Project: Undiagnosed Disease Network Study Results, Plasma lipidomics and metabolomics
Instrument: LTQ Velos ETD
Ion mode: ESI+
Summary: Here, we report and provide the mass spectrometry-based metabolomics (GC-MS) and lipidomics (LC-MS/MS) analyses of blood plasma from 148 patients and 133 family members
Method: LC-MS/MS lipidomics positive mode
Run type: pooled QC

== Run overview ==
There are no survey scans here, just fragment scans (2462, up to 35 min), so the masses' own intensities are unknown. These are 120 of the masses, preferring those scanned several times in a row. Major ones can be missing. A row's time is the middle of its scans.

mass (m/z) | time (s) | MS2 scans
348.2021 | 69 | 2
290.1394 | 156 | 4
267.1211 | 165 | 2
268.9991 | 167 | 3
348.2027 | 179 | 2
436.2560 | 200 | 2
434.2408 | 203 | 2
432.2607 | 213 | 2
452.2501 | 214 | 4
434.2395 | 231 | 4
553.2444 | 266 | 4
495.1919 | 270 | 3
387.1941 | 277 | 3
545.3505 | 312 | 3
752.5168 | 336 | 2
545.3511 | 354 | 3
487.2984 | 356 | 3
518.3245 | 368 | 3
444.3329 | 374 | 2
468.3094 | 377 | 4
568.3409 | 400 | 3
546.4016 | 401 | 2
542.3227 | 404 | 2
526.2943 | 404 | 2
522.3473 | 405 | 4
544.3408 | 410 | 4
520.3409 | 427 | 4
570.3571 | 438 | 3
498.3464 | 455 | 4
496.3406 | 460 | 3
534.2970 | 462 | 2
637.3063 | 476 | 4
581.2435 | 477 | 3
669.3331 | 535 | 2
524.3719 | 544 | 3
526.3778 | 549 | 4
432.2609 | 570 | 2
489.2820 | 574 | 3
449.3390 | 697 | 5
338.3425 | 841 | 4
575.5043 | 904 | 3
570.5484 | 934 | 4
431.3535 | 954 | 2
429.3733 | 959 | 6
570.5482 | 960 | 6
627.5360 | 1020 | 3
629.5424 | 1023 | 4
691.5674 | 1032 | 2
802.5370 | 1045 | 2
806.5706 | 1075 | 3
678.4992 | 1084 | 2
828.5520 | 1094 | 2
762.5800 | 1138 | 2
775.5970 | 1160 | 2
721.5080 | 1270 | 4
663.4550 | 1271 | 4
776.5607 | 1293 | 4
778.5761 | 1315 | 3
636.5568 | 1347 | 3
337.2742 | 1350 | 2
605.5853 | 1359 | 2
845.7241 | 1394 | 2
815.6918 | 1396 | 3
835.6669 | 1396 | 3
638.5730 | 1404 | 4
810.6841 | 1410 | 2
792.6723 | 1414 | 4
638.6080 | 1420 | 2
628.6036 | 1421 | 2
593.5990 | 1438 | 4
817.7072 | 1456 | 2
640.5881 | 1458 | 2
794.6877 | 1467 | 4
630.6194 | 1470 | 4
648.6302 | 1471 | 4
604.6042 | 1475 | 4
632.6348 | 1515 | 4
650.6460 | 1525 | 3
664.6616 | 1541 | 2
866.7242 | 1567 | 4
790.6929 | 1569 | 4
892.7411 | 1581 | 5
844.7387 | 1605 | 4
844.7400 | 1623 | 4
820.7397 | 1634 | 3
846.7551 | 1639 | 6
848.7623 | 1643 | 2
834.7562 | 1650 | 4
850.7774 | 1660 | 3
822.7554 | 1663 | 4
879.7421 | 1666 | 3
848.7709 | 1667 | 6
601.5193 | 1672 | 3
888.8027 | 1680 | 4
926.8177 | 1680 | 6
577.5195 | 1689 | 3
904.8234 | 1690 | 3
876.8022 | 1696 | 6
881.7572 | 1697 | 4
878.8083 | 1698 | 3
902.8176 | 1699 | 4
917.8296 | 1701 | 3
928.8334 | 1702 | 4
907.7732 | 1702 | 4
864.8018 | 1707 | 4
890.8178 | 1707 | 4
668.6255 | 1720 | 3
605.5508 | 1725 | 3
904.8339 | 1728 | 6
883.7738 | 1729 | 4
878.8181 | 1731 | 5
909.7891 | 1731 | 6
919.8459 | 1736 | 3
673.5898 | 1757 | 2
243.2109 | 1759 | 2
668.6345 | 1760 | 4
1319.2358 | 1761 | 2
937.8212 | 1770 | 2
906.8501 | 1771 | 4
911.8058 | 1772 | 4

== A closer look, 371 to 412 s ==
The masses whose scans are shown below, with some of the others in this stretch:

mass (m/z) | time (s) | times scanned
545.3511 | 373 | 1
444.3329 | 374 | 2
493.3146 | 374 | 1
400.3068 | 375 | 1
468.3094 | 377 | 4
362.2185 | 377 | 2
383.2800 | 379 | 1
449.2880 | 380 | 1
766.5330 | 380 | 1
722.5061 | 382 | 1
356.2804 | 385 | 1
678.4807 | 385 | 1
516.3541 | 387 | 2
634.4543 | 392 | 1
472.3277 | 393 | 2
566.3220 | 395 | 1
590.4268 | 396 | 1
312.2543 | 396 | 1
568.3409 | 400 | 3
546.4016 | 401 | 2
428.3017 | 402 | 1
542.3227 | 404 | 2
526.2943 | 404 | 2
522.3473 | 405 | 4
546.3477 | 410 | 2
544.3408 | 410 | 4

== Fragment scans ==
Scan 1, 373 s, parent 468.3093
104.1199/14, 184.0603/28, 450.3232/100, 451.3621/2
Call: Ion formula C22H47NO7P+; adduct and structure open. This scan alone may not settle the call. Some main peaks are unassigned, so the spectrum may be mixed.

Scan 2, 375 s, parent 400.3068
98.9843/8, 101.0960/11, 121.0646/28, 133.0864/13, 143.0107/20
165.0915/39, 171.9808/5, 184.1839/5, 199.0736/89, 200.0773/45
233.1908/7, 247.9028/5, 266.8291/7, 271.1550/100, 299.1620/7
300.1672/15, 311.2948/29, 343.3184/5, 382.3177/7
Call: [M+NH4]+ of C22H38O5, probably Triton X-45(n=4), CC(C)(C)CC(C)(C)c1ccc(OCCOCCOCCOCCO)cc1. Estimated probability 0.71. Class: Benzene and substituted derivatives.
Peak assignments: m/z 101.0960 C6H13O+ | m/z 121.0646 C8H9O+ | m/z 165.0915 C10H13O2+ | m/z 271.1550 C14H23O5+ from *c1ccc(OCCOCCOCCOCCO)cc1 | m/z 311.2948 C20H39O2+
Ranked candidates for C22H38O5 [M+NH4]+: Triton X-45(n=4), CC(C)(C)CC(C)(C)c1ccc(OCCOCCOCCOCCO)cc1 (71%) | other (29%)

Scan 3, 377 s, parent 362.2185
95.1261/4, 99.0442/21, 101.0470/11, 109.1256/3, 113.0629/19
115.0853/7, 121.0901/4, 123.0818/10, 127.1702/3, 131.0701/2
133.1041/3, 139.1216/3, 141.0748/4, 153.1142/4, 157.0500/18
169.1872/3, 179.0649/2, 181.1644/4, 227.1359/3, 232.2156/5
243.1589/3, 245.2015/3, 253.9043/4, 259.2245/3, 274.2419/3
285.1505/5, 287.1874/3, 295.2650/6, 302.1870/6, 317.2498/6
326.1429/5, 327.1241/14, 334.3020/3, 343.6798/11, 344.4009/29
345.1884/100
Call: Ion formula C17H32NO7+; adduct and structure open. This scan alone may not settle the call.

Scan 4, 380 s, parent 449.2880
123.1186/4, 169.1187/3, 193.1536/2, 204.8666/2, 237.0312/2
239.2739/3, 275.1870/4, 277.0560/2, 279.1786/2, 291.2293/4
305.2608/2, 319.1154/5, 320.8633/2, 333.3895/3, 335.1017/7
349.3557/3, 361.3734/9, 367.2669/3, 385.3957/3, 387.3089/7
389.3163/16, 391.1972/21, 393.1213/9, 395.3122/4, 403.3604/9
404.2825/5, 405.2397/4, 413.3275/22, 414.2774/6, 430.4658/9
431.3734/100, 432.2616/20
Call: Ion formula C24H42NaO6+; adduct and structure open. This ion alone may not settle the call.

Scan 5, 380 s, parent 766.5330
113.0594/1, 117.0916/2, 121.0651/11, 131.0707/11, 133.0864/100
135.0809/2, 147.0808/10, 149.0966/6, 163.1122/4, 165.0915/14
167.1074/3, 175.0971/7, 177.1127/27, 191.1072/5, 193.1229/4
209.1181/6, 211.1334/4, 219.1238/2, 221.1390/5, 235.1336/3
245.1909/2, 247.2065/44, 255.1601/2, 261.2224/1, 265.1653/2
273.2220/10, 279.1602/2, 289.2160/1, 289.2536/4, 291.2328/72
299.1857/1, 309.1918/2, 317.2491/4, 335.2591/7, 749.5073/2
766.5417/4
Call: [M+NH4]+ of C39H72O13; a weak lead is CCCCCCCCCc1ccc(OCCOCCOCCOCCOCCOCCOCCOCCOCCOCCOCCOCCO)cc1 or something close to it. Estimated probability 0.53. Class: Phenol ethers.
Peak assignments: m/z 121.0651 C8H9O+ | m/z 131.0707 C6H11O3+ | m/z 133.0864 C6H13O3+ | m/z 147.0808 C10H11O+ | m/z 149.0966 C10H13O+ | m/z 165.0915 C10H13O2+ | m/z 175.0971 C8H15O4+ | m/z 177.1127 C8H17O4+ | m/z 191.1072 C12H15O2+ | m/z 193.1229 C12H17O2+ | m/z 209.1181 C12H17O3+ | m/z 221.1390 C10H21O5+ | m/z 247.2065 C17H27O+ | m/z 273.2220 C19H29O+ | m/z 291.2328 C19H31O2+ | m/z 317.2491 C21H33O2+ | m/z 335.2591 C21H35O3+ | m/z 766.5417 C39H76NO13+ (precursor)
Ranked candidates for C39H72O13 [M+NH4]+: CCCCCCCCCc1ccc(OCCOCCOCCOCCOCCOCCOCCOCCOCCOCCOCCOCCO)cc1 (36%) | CCC(C)CCC(CC)c1ccc(OCCOCCOCCOCCOCCOCCOCCOCCOCCOCCOCCOCCO)cc1 (4%) | CCCCCCC(C)(C)c1ccc(OCCOCCOCCOCCOCCOCCOCCOCCOCCOCCOCCOCCO)cc1 (3%) | other (57%)

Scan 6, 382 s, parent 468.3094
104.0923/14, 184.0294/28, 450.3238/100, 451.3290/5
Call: Tentative composition C22H47NO7P+. Some main peaks are unassigned, so the spectrum may be mixed.

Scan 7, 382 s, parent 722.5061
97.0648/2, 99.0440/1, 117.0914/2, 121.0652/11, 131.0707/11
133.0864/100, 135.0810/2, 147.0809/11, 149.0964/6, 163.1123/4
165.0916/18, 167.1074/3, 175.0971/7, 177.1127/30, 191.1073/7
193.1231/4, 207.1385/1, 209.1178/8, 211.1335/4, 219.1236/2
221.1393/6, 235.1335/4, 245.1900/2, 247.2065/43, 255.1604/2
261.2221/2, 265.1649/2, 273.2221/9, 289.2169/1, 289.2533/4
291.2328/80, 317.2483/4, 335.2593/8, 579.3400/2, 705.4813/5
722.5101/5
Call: [M+NH4]+ of C37H68O12; a weak lead is CCCCCCCCCc1ccc(OCCOCCOCCOCCOCCOCCOCCOCCOCCOCCOCCO)cc1 or something close to it. Estimated probability 0.53. Class: Phenol ethers.
Peak assignments: m/z 121.0652 C8H9O+ | m/z 131.0707 C6H11O3+ | m/z 133.0864 C6H13O3+ | m/z 147.0809 C10H11O+ | m/z 149.0964 C10H13O+ | m/z 165.0916 C10H13O2+ | m/z 175.0971 C8H15O4+ | m/z 177.1127 C8H17O4+ | m/z 191.1073 C12H15O2+ | m/z 193.1231 C12H17O2+ | m/z 209.1178 C12H17O3+ | m/z 221.1393 C10H21O5+ | m/z 247.2065 C17H27O+ | m/z 273.2221 C19H29O+ | m/z 291.2328 C19H31O2+ | m/z 317.2483 C21H33O2+ | m/z 335.2593 C21H35O3+ | m/z 705.4813 C37H69O12+ | m/z 722.5101 C37H72NO12+ (precursor)
Ranked candidates for C37H68O12 [M+NH4]+: CCCCCCCCCc1ccc(OCCOCCOCCOCCOCCOCCOCCOCCOCCOCCOCCO)cc1 (39%) | CCCCCCC(C)(C)c1ccc(OCCOCCOCCOCCOCCOCCOCCOCCOCCOCCOCCO)cc1 (5%) | CCC(C)CCC(CC)c1ccc(OCCOCCOCCOCCOCCOCCOCCOCCOCCOCCOCCO)cc1 (5%) | CCCCCC(C)(CC)c1ccc(OCCOCCOCCOCCOCCOCCOCCOCCOCCOCCOCCO)cc1 (4%) | other (47%)

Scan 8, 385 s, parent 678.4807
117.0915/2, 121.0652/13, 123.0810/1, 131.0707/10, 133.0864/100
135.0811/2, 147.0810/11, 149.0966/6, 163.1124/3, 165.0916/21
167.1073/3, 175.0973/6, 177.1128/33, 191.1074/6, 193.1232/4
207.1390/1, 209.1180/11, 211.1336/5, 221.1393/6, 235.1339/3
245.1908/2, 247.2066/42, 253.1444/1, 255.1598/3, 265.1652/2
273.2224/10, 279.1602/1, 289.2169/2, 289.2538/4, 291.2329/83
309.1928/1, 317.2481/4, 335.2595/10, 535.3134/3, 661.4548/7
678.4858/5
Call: [M+NH4]+ of C35H64O11; a weak lead is CCCCCCCCCc1ccc(OCCOCCOCCOCCOCCOCCOCCOCCOCCOCCO)cc1 or something close to it. Estimated probability 0.53. Class: Phenol ethers.
Peak assignments: m/z 121.0652 C8H9O+ | m/z 131.0707 C6H11O3+ | m/z 133.0864 C6H13O3+ | m/z 147.0810 C10H11O+ | m/z 149.0966 C10H13O+ | m/z 165.0916 C10H13O2+ | m/z 175.0973 C8H15O4+ | m/z 177.1128 C8H17O4+ | m/z 191.1074 C12H15O2+ | m/z 209.1180 C12H17O3+ | m/z 211.1336 C12H19O3+ | m/z 221.1393 C10H21O5+ | m/z 247.2066 C17H27O+ | m/z 273.2224 C19H29O+ | m/z 291.2329 C19H31O2+ | m/z 317.2481 C21H33O2+ | m/z 335.2595 C21H35O3+ | m/z 661.4548 C35H65O11+ | m/z 678.4858 C35H68NO11+ (precursor)
Ranked candidates for C35H64O11 [M+NH4]+: CCCCCCCCCc1ccc(OCCOCCOCCOCCOCCOCCOCCOCCOCCOCCO)cc1 (34%) | CC(C)CC(C)CC(C)c1ccc(OCCOCCOCCOCCOCCOCCOCCOCCOCCOCCO)cc1 (6%) | CCC(C)CCC(CC)c1ccc(OCCOCCOCCOCCOCCOCCOCCOCCOCCOCCO)cc1 (6%) | CCCCCCC(C)(C)c1ccc(OCCOCCOCCOCCOCCOCCOCCOCCOCCOCCO)cc1 (4%) | CC(C)CCCCCCc1ccc(OCCOCCOCCOCCOCCOCCOCCOCCOCCOCCO)cc1 (3%) | other (47%)

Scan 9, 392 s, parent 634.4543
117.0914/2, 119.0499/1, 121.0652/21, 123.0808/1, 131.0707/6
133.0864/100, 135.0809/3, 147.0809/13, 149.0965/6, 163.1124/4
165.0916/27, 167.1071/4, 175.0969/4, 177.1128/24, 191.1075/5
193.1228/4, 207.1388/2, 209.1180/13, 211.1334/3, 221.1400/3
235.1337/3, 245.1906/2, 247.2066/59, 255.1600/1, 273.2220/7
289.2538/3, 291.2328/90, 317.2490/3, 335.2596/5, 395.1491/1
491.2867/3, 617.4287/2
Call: [M+NH4]+ of C33H60O10; best candidate, uncertain: Nonoxynol-9, CCCCCCCCCc1ccc(OCCOCCOCCOCCOCCOCCOCCOCCOCCO)cc1. Estimated probability 0.52. Class: Phenol ethers.
Peak assignments: m/z 121.0652 C8H9O+ | m/z 131.0707 C6H11O3+ | m/z 133.0864 C6H13O3+ | m/z 147.0809 C10H11O+ | m/z 149.0965 C10H13O+ | m/z 163.1124 C11H15O+ | m/z 165.0916 C10H13O2+ | m/z 175.0969 C8H15O4+ | m/z 177.1128 C8H17O4+ | m/z 191.1075 C12H15O2+ | m/z 193.1228 C12H17O2+ | m/z 209.1180 C12H17O3+ | m/z 247.2066 C17H27O+ | m/z 273.2220 C19H29O+ | m/z 291.2328 C19H31O2+ | m/z 335.2596 C21H35O3+
Ranked candidates for C33H60O10 [M+NH4]+: Nonoxynol-9, CCCCCCCCCc1ccc(OCCOCCOCCOCCOCCOCCOCCOCCOCCO)cc1 (52%) | CCC(C)CCC(CC)c1ccc(OCCOCCOCCOCCOCCOCCOCCOCCOCCO)cc1 (7%) | CCC(C)CC(C)(CC)c1ccc(OCCOCCOCCOCCOCCOCCOCCOCCOCCO)cc1 (6%) | CCCCCCC(C)(C)c1ccc(OCCOCCOCCOCCOCCOCCOCCOCCOCCO)cc1 (5%) | other (30%)

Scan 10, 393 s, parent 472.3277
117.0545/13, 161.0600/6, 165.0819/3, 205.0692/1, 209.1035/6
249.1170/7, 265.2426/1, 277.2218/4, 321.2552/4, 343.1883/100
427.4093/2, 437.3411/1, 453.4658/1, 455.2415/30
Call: Ion formula C25H46NO7+; adduct and structure open. This scan alone may not settle the call. Some main peaks are unassigned, so the spectrum may be mixed.

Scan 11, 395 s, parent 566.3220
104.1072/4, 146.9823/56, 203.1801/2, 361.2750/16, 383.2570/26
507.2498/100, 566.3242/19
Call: Probably LPC 20:4, C28H50NO7P, as [M+Na]+. Estimated probability 0.85.
Peak assignments: m/z 146.9823 C2H5NaO4P+ | m/z 361.2750 C23H37O3+ | m/z 507.2498 C25H41NaO7P+ | m/z 566.3242 C28H50NNaO7P+ (precursor)

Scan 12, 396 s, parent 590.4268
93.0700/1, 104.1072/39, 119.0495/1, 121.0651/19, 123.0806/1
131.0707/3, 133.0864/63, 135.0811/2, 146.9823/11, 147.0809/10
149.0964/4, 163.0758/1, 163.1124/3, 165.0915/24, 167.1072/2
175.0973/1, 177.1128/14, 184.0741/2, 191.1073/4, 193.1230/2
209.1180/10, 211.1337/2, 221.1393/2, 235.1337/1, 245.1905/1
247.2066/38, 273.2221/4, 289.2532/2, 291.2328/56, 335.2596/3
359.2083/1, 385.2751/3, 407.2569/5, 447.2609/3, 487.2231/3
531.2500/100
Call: Ion formula C31H60NO9+; adduct and structure open. Estimated probability 0.98. Class: Phenol ethers.
Peak assignments: m/z 121.0651 C8H9O+ | m/z 147.0809 C10H11O+ | m/z 149.0964 C10H13O+ | m/z 165.0915 C10H13O2+ | m/z 209.1180 C12H17O3+ | m/z 247.2066 C17H27O+ | m/z 273.2221 C19H29O+ | m/z 291.2328 C19H31O2+

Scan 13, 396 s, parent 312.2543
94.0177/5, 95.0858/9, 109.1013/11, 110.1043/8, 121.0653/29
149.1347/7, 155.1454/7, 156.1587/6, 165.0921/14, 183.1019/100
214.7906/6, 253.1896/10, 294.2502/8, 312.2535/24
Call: [M+NH4]+ of C18H30O3, probably NP-40, CC(C)(C)CC(C)(C)c1ccc(OCCOCCO)cc1. Estimated probability 0.72.
Peak assignments: m/z 95.0858 C7H11+ | m/z 109.1013 C8H13+ | m/z 121.0653 C8H9O+ | m/z 165.0921 C10H13O2+ | m/z 183.1019 C10H15O3+ from *c1ccc(OCCOCCO)cc1 | m/z 312.2535 C18H34NO3+ (precursor)
Ranked candidates for C18H30O3 [M+NH4]+: NP-40, CC(C)(C)CC(C)(C)c1ccc(OCCOCCO)cc1 (72%) | other (28%)

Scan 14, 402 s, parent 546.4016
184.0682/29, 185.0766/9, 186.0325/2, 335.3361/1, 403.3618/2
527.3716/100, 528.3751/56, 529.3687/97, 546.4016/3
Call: Ion formula C29H56NO8+; adduct and structure open. This scan alone may not settle the call. Some main peaks are unassigned, so the spectrum may be mixed.

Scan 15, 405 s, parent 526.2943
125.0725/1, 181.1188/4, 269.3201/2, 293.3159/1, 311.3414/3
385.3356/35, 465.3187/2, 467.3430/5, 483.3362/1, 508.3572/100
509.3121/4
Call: Ion formula C27H45NO7P+; adduct and structure open. This scan alone may not settle the call.

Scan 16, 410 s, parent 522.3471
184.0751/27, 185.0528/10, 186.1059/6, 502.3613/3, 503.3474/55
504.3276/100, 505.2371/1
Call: Ion formula C26H51NO7P+; adduct and structure open. What was isolated is the M+2 isotope of that ion.

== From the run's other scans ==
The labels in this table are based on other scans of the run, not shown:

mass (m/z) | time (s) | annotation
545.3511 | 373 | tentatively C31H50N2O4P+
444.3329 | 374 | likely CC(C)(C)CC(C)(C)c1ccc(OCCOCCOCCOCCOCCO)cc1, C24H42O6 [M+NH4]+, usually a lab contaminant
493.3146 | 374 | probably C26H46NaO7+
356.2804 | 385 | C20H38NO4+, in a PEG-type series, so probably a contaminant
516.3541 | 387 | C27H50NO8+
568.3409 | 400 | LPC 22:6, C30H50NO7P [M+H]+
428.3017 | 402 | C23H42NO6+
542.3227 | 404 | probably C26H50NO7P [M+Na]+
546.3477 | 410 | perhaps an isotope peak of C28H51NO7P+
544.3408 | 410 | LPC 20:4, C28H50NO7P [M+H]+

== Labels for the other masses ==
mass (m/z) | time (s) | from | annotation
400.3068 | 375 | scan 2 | likely Triton X-45(n=4), C22H38O5 [M+NH4]+, usually a lab contaminant
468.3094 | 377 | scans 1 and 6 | probably C22H47NO7P+ (the spectrum may be mixed)
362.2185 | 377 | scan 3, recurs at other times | probably C17H32NO7+ (perhaps background, or a peak's tail)
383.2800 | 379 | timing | probably [M+H]+ of the molecule that gives 400.3068 (likely Triton X-45(n=4)), usually a lab contaminant
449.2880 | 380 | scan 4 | probably C24H42NaO6+
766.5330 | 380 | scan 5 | tentatively CCCCCCCCCc1ccc(OCCOCCOCCOCCOCCOCCOCCOCCOCCOCCOCCOCCO)cc1 or an isomer, C39H72O13 [M+NH4]+, usually a lab contaminant
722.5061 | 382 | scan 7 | tentatively CCCCCCCCCc1ccc(OCCOCCOCCOCCOCCOCCOCCOCCOCCOCCOCCO)cc1 or an isomer, C37H68O12 [M+NH4]+, usually a lab contaminant
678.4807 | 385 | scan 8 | tentatively CCCCCCCCCc1ccc(OCCOCCOCCOCCOCCOCCOCCOCCOCCOCCO)cc1 or an isomer, C35H64O11 [M+NH4]+, usually a lab contaminant
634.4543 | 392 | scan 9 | tentatively Nonoxynol-9, C33H60O10 [M+NH4]+, usually a lab contaminant
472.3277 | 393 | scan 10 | probably C25H46NO7+ (the spectrum may be mixed)
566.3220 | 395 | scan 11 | likely LPC 20:4, C28H50NO7P [M+Na]+
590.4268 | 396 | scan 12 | C31H60NO9+, in a PEG-type series, so probably a contaminant
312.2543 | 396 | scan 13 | likely NP-40, C18H30O3 [M+NH4]+, usually a lab contaminant
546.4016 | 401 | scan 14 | probably C29H56NO8+ (the spectrum may be mixed), in a PEG-type series, so probably a contaminant
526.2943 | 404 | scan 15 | probably C27H45NO7P+
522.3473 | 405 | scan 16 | perhaps an isotope peak of C26H51NO7P+

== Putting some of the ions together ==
- At 375 s, 2 masses probably come from one molecule, likely Triton X-45(n=4) (C22H38O5), usually a lab contaminant: 400.3068 [M+NH4]+ and 383.2800 [M+H]+.